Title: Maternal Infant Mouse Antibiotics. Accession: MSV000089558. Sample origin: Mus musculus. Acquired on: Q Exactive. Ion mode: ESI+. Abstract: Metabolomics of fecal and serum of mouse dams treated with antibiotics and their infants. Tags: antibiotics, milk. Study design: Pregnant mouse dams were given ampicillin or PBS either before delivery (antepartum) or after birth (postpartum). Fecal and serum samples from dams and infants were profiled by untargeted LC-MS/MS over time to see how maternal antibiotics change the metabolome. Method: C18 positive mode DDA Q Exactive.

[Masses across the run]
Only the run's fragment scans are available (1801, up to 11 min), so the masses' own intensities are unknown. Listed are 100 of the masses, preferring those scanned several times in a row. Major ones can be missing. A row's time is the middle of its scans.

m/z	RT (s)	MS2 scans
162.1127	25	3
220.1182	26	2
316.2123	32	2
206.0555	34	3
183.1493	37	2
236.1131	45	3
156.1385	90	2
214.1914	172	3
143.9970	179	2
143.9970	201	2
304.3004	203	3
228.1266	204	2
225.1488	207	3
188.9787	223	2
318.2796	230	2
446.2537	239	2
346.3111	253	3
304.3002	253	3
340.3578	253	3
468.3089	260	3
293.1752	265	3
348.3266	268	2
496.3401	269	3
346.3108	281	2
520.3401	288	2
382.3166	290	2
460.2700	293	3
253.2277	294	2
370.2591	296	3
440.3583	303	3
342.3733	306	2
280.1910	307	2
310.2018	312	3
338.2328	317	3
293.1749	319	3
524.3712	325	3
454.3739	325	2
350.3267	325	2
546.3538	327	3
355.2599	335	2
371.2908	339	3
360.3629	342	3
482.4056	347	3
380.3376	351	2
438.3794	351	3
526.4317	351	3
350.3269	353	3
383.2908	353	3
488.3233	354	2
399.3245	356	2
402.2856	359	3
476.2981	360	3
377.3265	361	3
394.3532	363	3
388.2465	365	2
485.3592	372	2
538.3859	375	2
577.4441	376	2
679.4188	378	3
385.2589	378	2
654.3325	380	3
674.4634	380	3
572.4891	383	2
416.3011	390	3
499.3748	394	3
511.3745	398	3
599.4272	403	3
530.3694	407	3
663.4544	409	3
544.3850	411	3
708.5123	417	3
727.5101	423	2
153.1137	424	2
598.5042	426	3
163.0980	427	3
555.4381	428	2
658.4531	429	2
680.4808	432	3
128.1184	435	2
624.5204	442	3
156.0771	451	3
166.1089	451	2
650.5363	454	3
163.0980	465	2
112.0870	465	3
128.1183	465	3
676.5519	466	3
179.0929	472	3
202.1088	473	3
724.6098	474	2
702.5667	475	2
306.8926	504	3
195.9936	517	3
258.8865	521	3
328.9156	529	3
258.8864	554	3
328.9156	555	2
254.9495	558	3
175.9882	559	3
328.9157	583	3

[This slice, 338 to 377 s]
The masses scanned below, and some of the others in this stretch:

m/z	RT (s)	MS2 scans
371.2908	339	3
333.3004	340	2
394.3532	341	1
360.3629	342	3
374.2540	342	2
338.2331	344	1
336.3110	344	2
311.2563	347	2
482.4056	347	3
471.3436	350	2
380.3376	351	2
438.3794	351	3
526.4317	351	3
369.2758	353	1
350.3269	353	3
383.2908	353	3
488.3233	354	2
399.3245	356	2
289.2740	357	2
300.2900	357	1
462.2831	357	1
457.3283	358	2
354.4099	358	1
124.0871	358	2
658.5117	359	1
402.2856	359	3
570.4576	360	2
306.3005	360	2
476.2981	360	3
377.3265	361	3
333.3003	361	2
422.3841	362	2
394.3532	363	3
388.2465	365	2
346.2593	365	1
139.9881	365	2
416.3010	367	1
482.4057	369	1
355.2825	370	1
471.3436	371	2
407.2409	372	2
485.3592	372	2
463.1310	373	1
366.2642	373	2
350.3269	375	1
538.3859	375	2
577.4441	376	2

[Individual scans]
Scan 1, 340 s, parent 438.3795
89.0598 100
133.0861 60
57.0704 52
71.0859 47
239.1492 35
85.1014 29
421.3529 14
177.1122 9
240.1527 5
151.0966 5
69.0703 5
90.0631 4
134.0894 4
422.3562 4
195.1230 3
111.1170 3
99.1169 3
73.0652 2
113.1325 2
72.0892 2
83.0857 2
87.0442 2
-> Ion C23H52NO6+, likely [M+NH4]+ of C23H48O6; structure open. Confidence 0.99. Likely class: Organooxygen compounds.
Assigned peaks:
  57.0704 C4H9+
  69.0703 C5H9+
  71.0859 C5H11+
  85.1014 C6H13+
  151.0966 C6H15O4+
  239.1492 C10H23O6+
  421.3529 C23H49O6+ (NH3 lost)

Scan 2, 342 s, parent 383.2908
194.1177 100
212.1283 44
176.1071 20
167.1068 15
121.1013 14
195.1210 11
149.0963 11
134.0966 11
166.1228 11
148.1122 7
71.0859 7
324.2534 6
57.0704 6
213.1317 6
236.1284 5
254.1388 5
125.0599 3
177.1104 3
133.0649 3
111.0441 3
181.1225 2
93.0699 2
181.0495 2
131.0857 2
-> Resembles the [M+NH4]+ spectrum of a known compound (CC(=O)OCCc1ccc(OCC(O)CNC(C)(C)C)cc1, m/z 327.2278); the precursor differs by +C4H8. That gives C21H35NO4 ([M+NH4]+). The scaffold is a hypothesis.
Assigned peaks:
  57.0704 C4H9+
  93.0699 C7H9+
  111.0441 C6H7O2+
  121.1013 C9H13+
  125.0599 C7H9O2+
  131.0857 C10H11+
  134.0966 C9H12N+
  148.1122 C10H14N+
  149.0963 C10H13O+
  166.1228 C10H16NO+
  167.1068 C10H15O2+
  176.1071 C11H14NO+
  181.1225 C11H17O2+
  194.1177 C11H16NO2+
  212.1283 C11H18NO3+
  324.2534 C19H34NO3+ (C2H5NO lost)

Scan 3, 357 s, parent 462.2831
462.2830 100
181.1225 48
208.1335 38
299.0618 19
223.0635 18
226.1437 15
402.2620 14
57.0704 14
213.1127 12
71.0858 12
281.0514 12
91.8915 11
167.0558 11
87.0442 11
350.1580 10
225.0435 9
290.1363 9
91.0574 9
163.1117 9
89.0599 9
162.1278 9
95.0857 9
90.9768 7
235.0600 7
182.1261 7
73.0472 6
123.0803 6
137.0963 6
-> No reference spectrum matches. No formula scored well. Precursor loses C2H4O2 to 402.2620. Small ions: 163.1117 C11H15O+, 162.1278 C11H16N+, 137.0963 C9H13O+, 123.0803 C8H11O+, 95.0857 C7H11+, 89.0599 C4H9O2+, 87.0442 C4H7O2+, 71.0858 C5H11+, 57.0704 C4H9+.

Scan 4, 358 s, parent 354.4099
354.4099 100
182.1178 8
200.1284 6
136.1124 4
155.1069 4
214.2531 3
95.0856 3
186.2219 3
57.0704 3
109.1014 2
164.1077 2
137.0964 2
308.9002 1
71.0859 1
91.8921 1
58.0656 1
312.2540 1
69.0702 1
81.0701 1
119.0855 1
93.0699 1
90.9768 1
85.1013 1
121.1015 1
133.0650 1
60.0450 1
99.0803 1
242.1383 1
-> Tentative composition C24H52N+.

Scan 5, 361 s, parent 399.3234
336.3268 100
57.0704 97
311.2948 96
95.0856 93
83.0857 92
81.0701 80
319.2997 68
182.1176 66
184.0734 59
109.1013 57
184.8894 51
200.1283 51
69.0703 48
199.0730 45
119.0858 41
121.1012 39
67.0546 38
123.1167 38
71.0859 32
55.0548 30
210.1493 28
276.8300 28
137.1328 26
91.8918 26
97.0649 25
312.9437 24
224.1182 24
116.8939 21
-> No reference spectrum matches. Candidate ion formulas, none certain: C22H43N2O4+ 0.16. Small ions: 137.1328 C10H17+, 123.1167 C9H15+, 121.1012 C9H13+, 119.0858 C9H11+, 109.1013 C8H13+, 97.0649 C6H9O+, 95.0856 C7H11+, 83.0857 C6H11+, 81.0701 C6H9+, 71.0859 C5H11+, 69.0703 C5H9+, 67.0546 C5H7+, 57.0704 C4H9+, 55.0548 C4H7+.

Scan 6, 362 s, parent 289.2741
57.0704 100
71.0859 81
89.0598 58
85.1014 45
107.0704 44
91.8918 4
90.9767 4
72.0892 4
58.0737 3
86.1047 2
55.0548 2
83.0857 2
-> Ion C17H37O3+, likely [M+H]+ of C17H36O3; structure open. Confidence 1.00. Likely class: Organooxygen compounds.
Assigned peaks:
  57.0704 C4H9+
  71.0859 C5H11+
  85.1014 C6H13+
  107.0704 C4H11O3+
Ranked candidates for C17H36O3 [M+H]+:
  2-(2-tridecoxyethoxy)ethanol, CCCCCCCCCCCCCOCCOCCO: 0.27
  something else: 0.73

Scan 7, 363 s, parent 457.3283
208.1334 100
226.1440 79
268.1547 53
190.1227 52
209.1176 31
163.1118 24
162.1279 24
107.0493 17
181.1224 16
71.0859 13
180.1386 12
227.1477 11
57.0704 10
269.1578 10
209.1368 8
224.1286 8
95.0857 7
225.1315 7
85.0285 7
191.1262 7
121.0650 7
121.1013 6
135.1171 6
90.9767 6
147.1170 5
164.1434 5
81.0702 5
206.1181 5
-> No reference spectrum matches. Candidate ion formulas, none certain: C24H45N2O6+ 0.27. Small ions: 164.1434 C11H18N+, 163.1118 C11H15O+, 162.1279 C11H16N+, 147.1170 C11H15+, 135.1171 C10H15+, 121.1013 C9H13+, 121.0650 C8H9O+, 107.0493 C7H7O+, 95.0857 C7H11+, 85.0285 C4H5O2+, 71.0859 C5H11+, 57.0704 C4H9+.

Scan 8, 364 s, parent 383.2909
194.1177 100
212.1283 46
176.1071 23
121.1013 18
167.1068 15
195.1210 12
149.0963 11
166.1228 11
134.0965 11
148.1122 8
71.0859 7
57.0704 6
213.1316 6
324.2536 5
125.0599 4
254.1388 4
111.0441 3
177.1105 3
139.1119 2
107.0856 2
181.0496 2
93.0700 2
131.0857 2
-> Ion C21H39N2O4+, likely [M+NH4]+ of C21H35NO4; structure open. Confidence 0.98.
Assigned peaks:
  57.0704 C4H9+
  71.0859 C5H11+
  121.1013 C9H13+
  134.0965 C9H12N+
  148.1122 C10H14N+
  149.0963 C10H13O+
  166.1228 C10H16NO+
  167.1068 C10H15O2+
  176.1071 C11H14NO+
  194.1177 C11H16NO2+
  212.1283 C11H18NO3+
  324.2536 C19H34NO3+ (C2H5NO lost)

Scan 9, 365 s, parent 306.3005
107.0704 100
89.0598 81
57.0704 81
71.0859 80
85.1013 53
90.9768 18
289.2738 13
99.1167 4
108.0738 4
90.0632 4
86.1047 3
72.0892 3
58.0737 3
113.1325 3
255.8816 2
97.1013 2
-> Comes out with scan 6, and the two masses fit one molecule, C17H36O3, as [M+H]+ there and [M+NH4]+ here. The ion is then C17H40NO3+.
Assigned peaks:
  57.0704 C4H9+
  71.0859 C5H11+
  85.1013 C6H13+
  99.1167 C7H15+
  107.0704 C4H11O3+
  289.2738 C17H37O3+ (NH3 lost)
Ranked candidates for C17H36O3 [M+NH4]+:
  2-(2-tridecoxyethoxy)ethanol, CCCCCCCCCCCCCOCCOCCO: 0.17
  something else: 0.83

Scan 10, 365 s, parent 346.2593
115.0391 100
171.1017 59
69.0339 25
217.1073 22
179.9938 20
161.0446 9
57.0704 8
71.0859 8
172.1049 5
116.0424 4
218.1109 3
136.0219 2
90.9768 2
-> Ion C18H36NO5+, likely [M+NH4]+ of C18H32O5; structure open. Confidence 0.98.
Assigned peaks:
  57.0704 C4H9+
  69.0339 C4H5O+
  71.0859 C5H11+
  115.0391 C5H7O3+
  161.0446 C6H9O5+
  171.1017 C9H15O3+
  217.1073 C10H17O5+

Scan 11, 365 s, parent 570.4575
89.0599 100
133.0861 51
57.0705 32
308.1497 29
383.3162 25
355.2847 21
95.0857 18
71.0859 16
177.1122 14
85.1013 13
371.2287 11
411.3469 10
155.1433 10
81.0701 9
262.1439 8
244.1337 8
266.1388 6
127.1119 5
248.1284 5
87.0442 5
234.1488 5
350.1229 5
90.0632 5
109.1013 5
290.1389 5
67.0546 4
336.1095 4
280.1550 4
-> Ion C29H64NO9+, likely [M+NH4]+ of C29H60O9; structure open. Confidence 0.93.
Assigned peaks:
  57.0705 C4H9+
  71.0859 C5H11+
  81.0701 C6H9+
  85.1013 C6H13+
  87.0442 C4H7O2+
  89.0599 C4H9O2+
  95.0857 C7H11+
  109.1013 C8H13+
  127.1119 C8H15O+
  133.0861 C6H13O3+
  155.1433 C10H19O+
  177.1122 C8H17O4+
  234.1488 C14H20NO2+
  371.2287 C16H35O9+
Ranked candidates for C29H60O9 [M+NH4]+:
  CCCCCCCCCCCCCOCCOCCOCCOCCOCCOCCOCCOCCO: 0.11
  CCCCCCCCCCCC(C)OCCOCCOCCOCCOCCOCCOCCOCCO: 0.08
  something else: 0.81

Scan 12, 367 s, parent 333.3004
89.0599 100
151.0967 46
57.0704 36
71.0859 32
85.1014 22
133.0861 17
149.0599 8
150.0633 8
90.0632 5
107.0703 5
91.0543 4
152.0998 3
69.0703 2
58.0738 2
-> Tentatively 2-[2-(2-tridecoxyethoxy)ethoxy]ethanol, CCCCCCCCCCCCCOCCOCCOCCO or a related isomer (C19H40O4, [M+H]+). Confidence 0.65. Likely class: Organooxygen compounds.
Assigned peaks:
  57.0704 C4H9+
  71.0859 C5H11+
  85.1014 C6H13+
  91.0543 C7H7+
  107.0703 C4H11O3+
  151.0967 C6H15O4+

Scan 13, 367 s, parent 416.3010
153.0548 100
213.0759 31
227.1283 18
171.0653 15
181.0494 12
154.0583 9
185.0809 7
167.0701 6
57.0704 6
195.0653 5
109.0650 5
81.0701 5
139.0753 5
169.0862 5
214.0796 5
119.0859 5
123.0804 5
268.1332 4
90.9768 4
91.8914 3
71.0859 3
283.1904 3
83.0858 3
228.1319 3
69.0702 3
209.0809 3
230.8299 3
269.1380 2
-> Ion C22H42NO6+, likely [M+NH4]+ of C22H38O6; structure open. A better scan would help confirm this. Confidence 0.82.
Assigned peaks:
  57.0704 C4H9+
  81.0701 C6H9+
  109.0650 C7H9O+
  119.0859 C9H11+
  123.0804 C8H11O+
  139.0753 C8H11O2+
  153.0548 C8H9O3+
  167.0701 C9H11O3+
  169.0862 C9H13O3+
  171.0653 C8H11O4+
  181.0494 C9H9O4+
  185.0809 C9H13O4+
  195.0653 C10H11O4+
  213.0759 C10H13O5+
  227.1283 C12H19O4+

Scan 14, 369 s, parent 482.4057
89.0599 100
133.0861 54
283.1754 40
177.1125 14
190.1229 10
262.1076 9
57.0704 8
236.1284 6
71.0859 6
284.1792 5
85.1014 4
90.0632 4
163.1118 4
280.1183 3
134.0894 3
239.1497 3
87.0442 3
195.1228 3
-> Ion C25H56NO7+, likely [M+NH4]+ of C25H52O7; structure open. Confidence 0.85. Likely class: Organooxygen compounds.
Assigned peaks:
  57.0704 C4H9+
  71.0859 C5H11+
  85.1014 C6H13+
  190.1229 C12H16NO+
  283.1754 C12H27O7+
Ranked candidates for C25H52O7 [M+NH4]+:
  CCCCCCCCCCCCCOCCOCCOCCOCCOCCOCCO: 0.27
  CCCCCCCCCCCC(C)OCCOCCOCCOCCOCCOCCO (in silico): 0.08
  something else: 0.65

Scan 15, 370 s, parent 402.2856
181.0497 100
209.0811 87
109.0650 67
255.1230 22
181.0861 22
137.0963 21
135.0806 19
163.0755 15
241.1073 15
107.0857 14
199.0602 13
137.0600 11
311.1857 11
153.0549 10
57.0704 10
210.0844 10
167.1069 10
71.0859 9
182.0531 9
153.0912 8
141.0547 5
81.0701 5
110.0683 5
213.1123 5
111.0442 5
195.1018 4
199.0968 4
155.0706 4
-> Ion C21H40NO6+, likely [M+NH4]+ of C21H36O6; structure open. A better scan would help confirm this. Confidence 0.82.
Assigned peaks:
  57.0704 C4H9+
  71.0859 C5H11+
  81.0701 C6H9+
  107.0857 C8H11+
  109.0650 C7H9O+
  111.0442 C6H7O2+
  135.0806 C9H11O+
  137.0600 C8H9O2+
  137.0963 C9H13O+
  141.0547 C7H9O3+
  153.0549 C8H9O3+
  153.0912 C9H13O2+
  155.0706 C8H11O3+
  163.0755 C10H11O2+
  167.1069 C10H15O2+
  181.0497 C9H9O4+
  181.0861 C10H13O3+
  195.1018 C11H15O3+
  199.0602 C9H11O5+
  199.0968 C10H15O4+
  209.0811 C11H13O4+
  213.1123 C11H17O4+
Ranked candidates for C21H36O6 [M+NH4]+:
  tributyl cyclohexane-1,2,4-tricarboxylate, CCCCOC(=O)C1CCC(C(=O)OCCCC)C(C(=O)OCCCC)C1: 0.18
  tributyl cyclohexane-1,2,3-tricarboxylate, CCCCOC(=O)C1CCCC(C(=O)OCCCC)C1C(=O)OCCCC: 0.11
  tributyl cyclohexane-1,3,5-tricarboxylate, CCCCOC(=O)C1CC(C(=O)OCCCC)CC(C(=O)OCCCC)C1: 0.09
  tris(2-methylpropyl) cyclohexane-1,2,3-tricarboxylate, CC(C)COC(=O)C1CCCC(C(=O)OCC(C)C)C1C(=O)OCC(C)C: 0.07
  tris(2-methylpropyl) cyclohexane-1,3,5-tricarboxylate, CC(C)COC(=O)C1CC(C(=O)OCC(C)C)CC(C(=O)OCC(C)C)C1: 0.05
  something else: 0.50

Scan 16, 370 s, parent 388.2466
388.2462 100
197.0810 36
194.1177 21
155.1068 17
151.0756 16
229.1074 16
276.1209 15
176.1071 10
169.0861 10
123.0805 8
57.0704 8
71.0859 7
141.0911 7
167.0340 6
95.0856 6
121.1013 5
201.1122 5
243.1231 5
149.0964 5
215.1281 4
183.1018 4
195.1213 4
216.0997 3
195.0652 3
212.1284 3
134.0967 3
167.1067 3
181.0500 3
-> Ion formula C21H35NNaO4+; adduct and structure open. Another ion of the same compound would help confirm this. Confidence 0.91.
Assigned peaks:
  57.0704 C4H9+
  71.0859 C5H11+
  95.0856 C7H11+
  121.1013 C9H13+
  123.0805 C8H11O+
  134.0967 C9H12N+
  141.0911 C8H13O2+
  149.0964 C10H13O+
  151.0756 C9H11O2+
  155.1068 C9H15O2+
  167.0340 C8H7O4+
  167.1067 C10H15O2+
  169.0861 C9H13O3+
  176.1071 C11H14NO+
  181.0500 C9H9O4+
  183.1018 C10H15O3+
  194.1177 C11H16NO2+
  195.0652 C10H11O4+
  197.0810 C10H13O4+
  201.1122 C10H17O4+
  212.1284 C11H18NO3+
  215.1281 C11H19O4+
  216.0997 C11H15NNaO2+
  229.1074 C12H16NNaO2+•
  243.1231 C13H18NNaO2+•
  276.1209 C13H19NNaO4+
  388.2462 precursor

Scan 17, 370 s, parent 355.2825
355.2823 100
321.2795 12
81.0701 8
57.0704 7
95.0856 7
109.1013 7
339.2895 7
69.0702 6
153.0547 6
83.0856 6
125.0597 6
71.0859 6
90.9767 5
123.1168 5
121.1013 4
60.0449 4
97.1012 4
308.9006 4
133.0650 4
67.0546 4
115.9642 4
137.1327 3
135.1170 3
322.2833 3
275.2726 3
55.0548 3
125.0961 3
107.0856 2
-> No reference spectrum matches. No formula scored well. Small ions: 153.0547 C8H9O3+, 137.1327 C10H17+, 135.1170 C10H15+, 125.0961 C8H13O+, 125.0597 C7H9O2+, 123.1168 C9H15+, 121.1013 C9H13+, 109.1013 C8H13+, 107.0856 C8H11+, 97.1012 C7H13+, 95.0856 C7H11+, 83.0856 C6H11+, 81.0701 C6H9+, 71.0859 C5H11+, 69.0702 C5H9+, 67.0546 C5H7+, 60.0449 C2H6NO+, 57.0704 C4H9+, 55.0548 C4H7+.

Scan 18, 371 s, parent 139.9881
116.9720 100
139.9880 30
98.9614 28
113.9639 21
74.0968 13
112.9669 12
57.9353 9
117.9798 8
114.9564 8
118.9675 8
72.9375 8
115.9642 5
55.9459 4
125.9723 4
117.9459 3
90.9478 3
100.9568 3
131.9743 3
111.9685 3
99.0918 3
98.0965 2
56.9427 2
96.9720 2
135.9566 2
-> Likely inorganic or metal-containing ion. Confidence 0.80.

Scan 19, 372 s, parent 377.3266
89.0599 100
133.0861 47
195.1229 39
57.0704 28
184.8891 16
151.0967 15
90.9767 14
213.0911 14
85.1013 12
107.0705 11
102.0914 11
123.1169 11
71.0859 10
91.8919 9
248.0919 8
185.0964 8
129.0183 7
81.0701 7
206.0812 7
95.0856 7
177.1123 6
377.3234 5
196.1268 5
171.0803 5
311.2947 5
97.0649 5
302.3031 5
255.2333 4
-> Tentatively 2-[2-[2-(2-tridecoxyethoxy)ethoxy]ethoxy]ethanol, CCCCCCCCCCCCCOCCOCCOCCOCCO or a related isomer (C21H44O5, [M+H]+). Confidence 0.53. Likely class: Organooxygen compounds.
Assigned peaks:
  57.0704 C4H9+
  71.0859 C5H11+
  81.0701 C6H9+
  85.1013 C6H13+
  95.0856 C7H11+
  97.0649 C6H9O+
  107.0705 C4H11O3+
  123.1169 C9H15+
  151.0967 C6H15O4+
  195.1229 C8H19O5+
  311.2947 C20H39O2+
  377.3234 precursor

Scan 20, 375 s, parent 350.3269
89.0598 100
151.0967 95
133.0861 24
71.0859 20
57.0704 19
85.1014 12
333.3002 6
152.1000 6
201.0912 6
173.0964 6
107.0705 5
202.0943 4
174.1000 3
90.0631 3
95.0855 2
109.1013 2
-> Tentatively 2-[2-(2-tridecoxyethoxy)ethoxy]ethanol, CCCCCCCCCCCCCOCCOCCOCCO or a related isomer (C19H40O4, [M+NH4]+). Confidence 0.58. Likely class: Organooxygen compounds.
Assigned peaks:
  57.0704 C4H9+
  71.0859 C5H11+
  85.1014 C6H13+
  107.0705 C4H11O3+
  151.0967 C6H15O4+
  333.3002 C19H41O4+ (NH3 lost)

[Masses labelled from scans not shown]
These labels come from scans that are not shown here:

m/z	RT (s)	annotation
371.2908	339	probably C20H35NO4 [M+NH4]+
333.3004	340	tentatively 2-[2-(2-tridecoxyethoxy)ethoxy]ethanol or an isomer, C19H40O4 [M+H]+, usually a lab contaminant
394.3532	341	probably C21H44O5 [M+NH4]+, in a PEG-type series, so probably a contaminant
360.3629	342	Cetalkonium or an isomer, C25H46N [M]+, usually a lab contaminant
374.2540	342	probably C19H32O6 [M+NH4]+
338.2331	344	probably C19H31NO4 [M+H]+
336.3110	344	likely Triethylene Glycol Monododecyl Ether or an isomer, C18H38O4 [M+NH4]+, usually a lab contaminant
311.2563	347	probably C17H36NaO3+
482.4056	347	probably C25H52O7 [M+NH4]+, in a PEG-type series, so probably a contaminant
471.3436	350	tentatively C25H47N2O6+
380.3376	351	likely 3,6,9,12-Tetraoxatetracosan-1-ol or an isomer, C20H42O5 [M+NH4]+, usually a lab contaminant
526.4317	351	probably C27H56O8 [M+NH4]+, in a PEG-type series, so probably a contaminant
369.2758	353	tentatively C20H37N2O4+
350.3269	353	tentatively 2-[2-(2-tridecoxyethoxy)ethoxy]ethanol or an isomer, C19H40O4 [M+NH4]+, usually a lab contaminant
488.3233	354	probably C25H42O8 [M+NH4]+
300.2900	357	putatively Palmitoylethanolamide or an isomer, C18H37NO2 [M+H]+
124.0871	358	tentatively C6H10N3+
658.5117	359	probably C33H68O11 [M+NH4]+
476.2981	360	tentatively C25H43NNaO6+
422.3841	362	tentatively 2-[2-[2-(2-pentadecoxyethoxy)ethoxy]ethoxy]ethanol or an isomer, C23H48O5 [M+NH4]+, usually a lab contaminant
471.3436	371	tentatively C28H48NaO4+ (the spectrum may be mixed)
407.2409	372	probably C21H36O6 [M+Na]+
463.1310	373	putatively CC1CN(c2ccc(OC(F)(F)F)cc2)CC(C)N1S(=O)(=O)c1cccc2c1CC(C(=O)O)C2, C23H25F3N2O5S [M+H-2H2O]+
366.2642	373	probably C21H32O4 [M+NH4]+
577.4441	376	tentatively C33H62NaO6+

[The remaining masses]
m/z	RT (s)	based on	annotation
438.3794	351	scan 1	probably C23H48O6 [M+NH4]+, in a PEG-type series, so probably a contaminant
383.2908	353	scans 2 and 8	probably C21H35NO4 [M+NH4]+
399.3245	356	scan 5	unlabelled
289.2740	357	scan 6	probably C17H36O3 [M+H]+
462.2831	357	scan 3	unlabelled
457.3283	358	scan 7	unlabelled
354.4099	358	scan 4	tentatively C24H52N+
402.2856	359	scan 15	probably C21H36O6 [M+NH4]+
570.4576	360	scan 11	probably C29H60O9 [M+NH4]+, in a PEG-type series, so probably a contaminant
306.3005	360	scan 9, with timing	probably [M+NH4]+ of the molecule that gives 289.2740 (C17H36O3)
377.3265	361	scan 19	tentatively 2-[2-[2-(2-tridecoxyethoxy)ethoxy]ethoxy]ethanol or an isomer, C21H44O5 [M+H]+, usually a lab contaminant
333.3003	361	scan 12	tentatively 2-[2-(2-tridecoxyethoxy)ethoxy]ethanol or an isomer, C19H40O4 [M+H]+, usually a lab contaminant
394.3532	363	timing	probably [M+NH4]+ of the molecule that gives 377.3265 (C21H44O5), usually a lab contaminant
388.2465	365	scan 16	probably C21H35NNaO4+
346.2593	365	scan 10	probably C18H32O5 [M+NH4]+
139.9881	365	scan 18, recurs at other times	probably an inorganic or metal-containing ion (perhaps background, or a peak's tail)
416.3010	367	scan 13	probably C22H38O6 [M+NH4]+
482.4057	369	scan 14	probably C25H52O7 [M+NH4]+, in a PEG-type series, so probably a contaminant
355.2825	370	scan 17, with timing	probably [M+Na]+ of the molecule that gives 350.3269 (tentatively 2-[2-(2-tridecoxyethoxy)ethoxy]ethanol or an isomer), usually a lab contaminant
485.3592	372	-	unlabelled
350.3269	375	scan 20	tentatively 2-[2-(2-tridecoxyethoxy)ethoxy]ethanol or an isomer, C19H40O4 [M+NH4]+, usually a lab contaminant
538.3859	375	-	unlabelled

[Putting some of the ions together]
- At 357 s, 2 masses probably come from one molecule, C17H36O3: 289.2740 [M+H]+ and 306.3005 [M+NH4]+.
- At 361 s, 2 masses probably come from one molecule, tentatively 2-[2-[2-(2-tridecoxyethoxy)ethoxy]ethoxy]ethanol or an isomer (C21H44O5), usually a lab contaminant: 377.3265 [M+H]+ and 394.3532 [M+NH4]+.
- At 375 s, 2 masses probably come from one molecule, tentatively 2-[2-(2-tridecoxyethoxy)ethoxy]ethanol or an isomer (C19H40O4), usually a lab contaminant: 350.3269 [M+NH4]+ and 355.2825 [M+Na]+.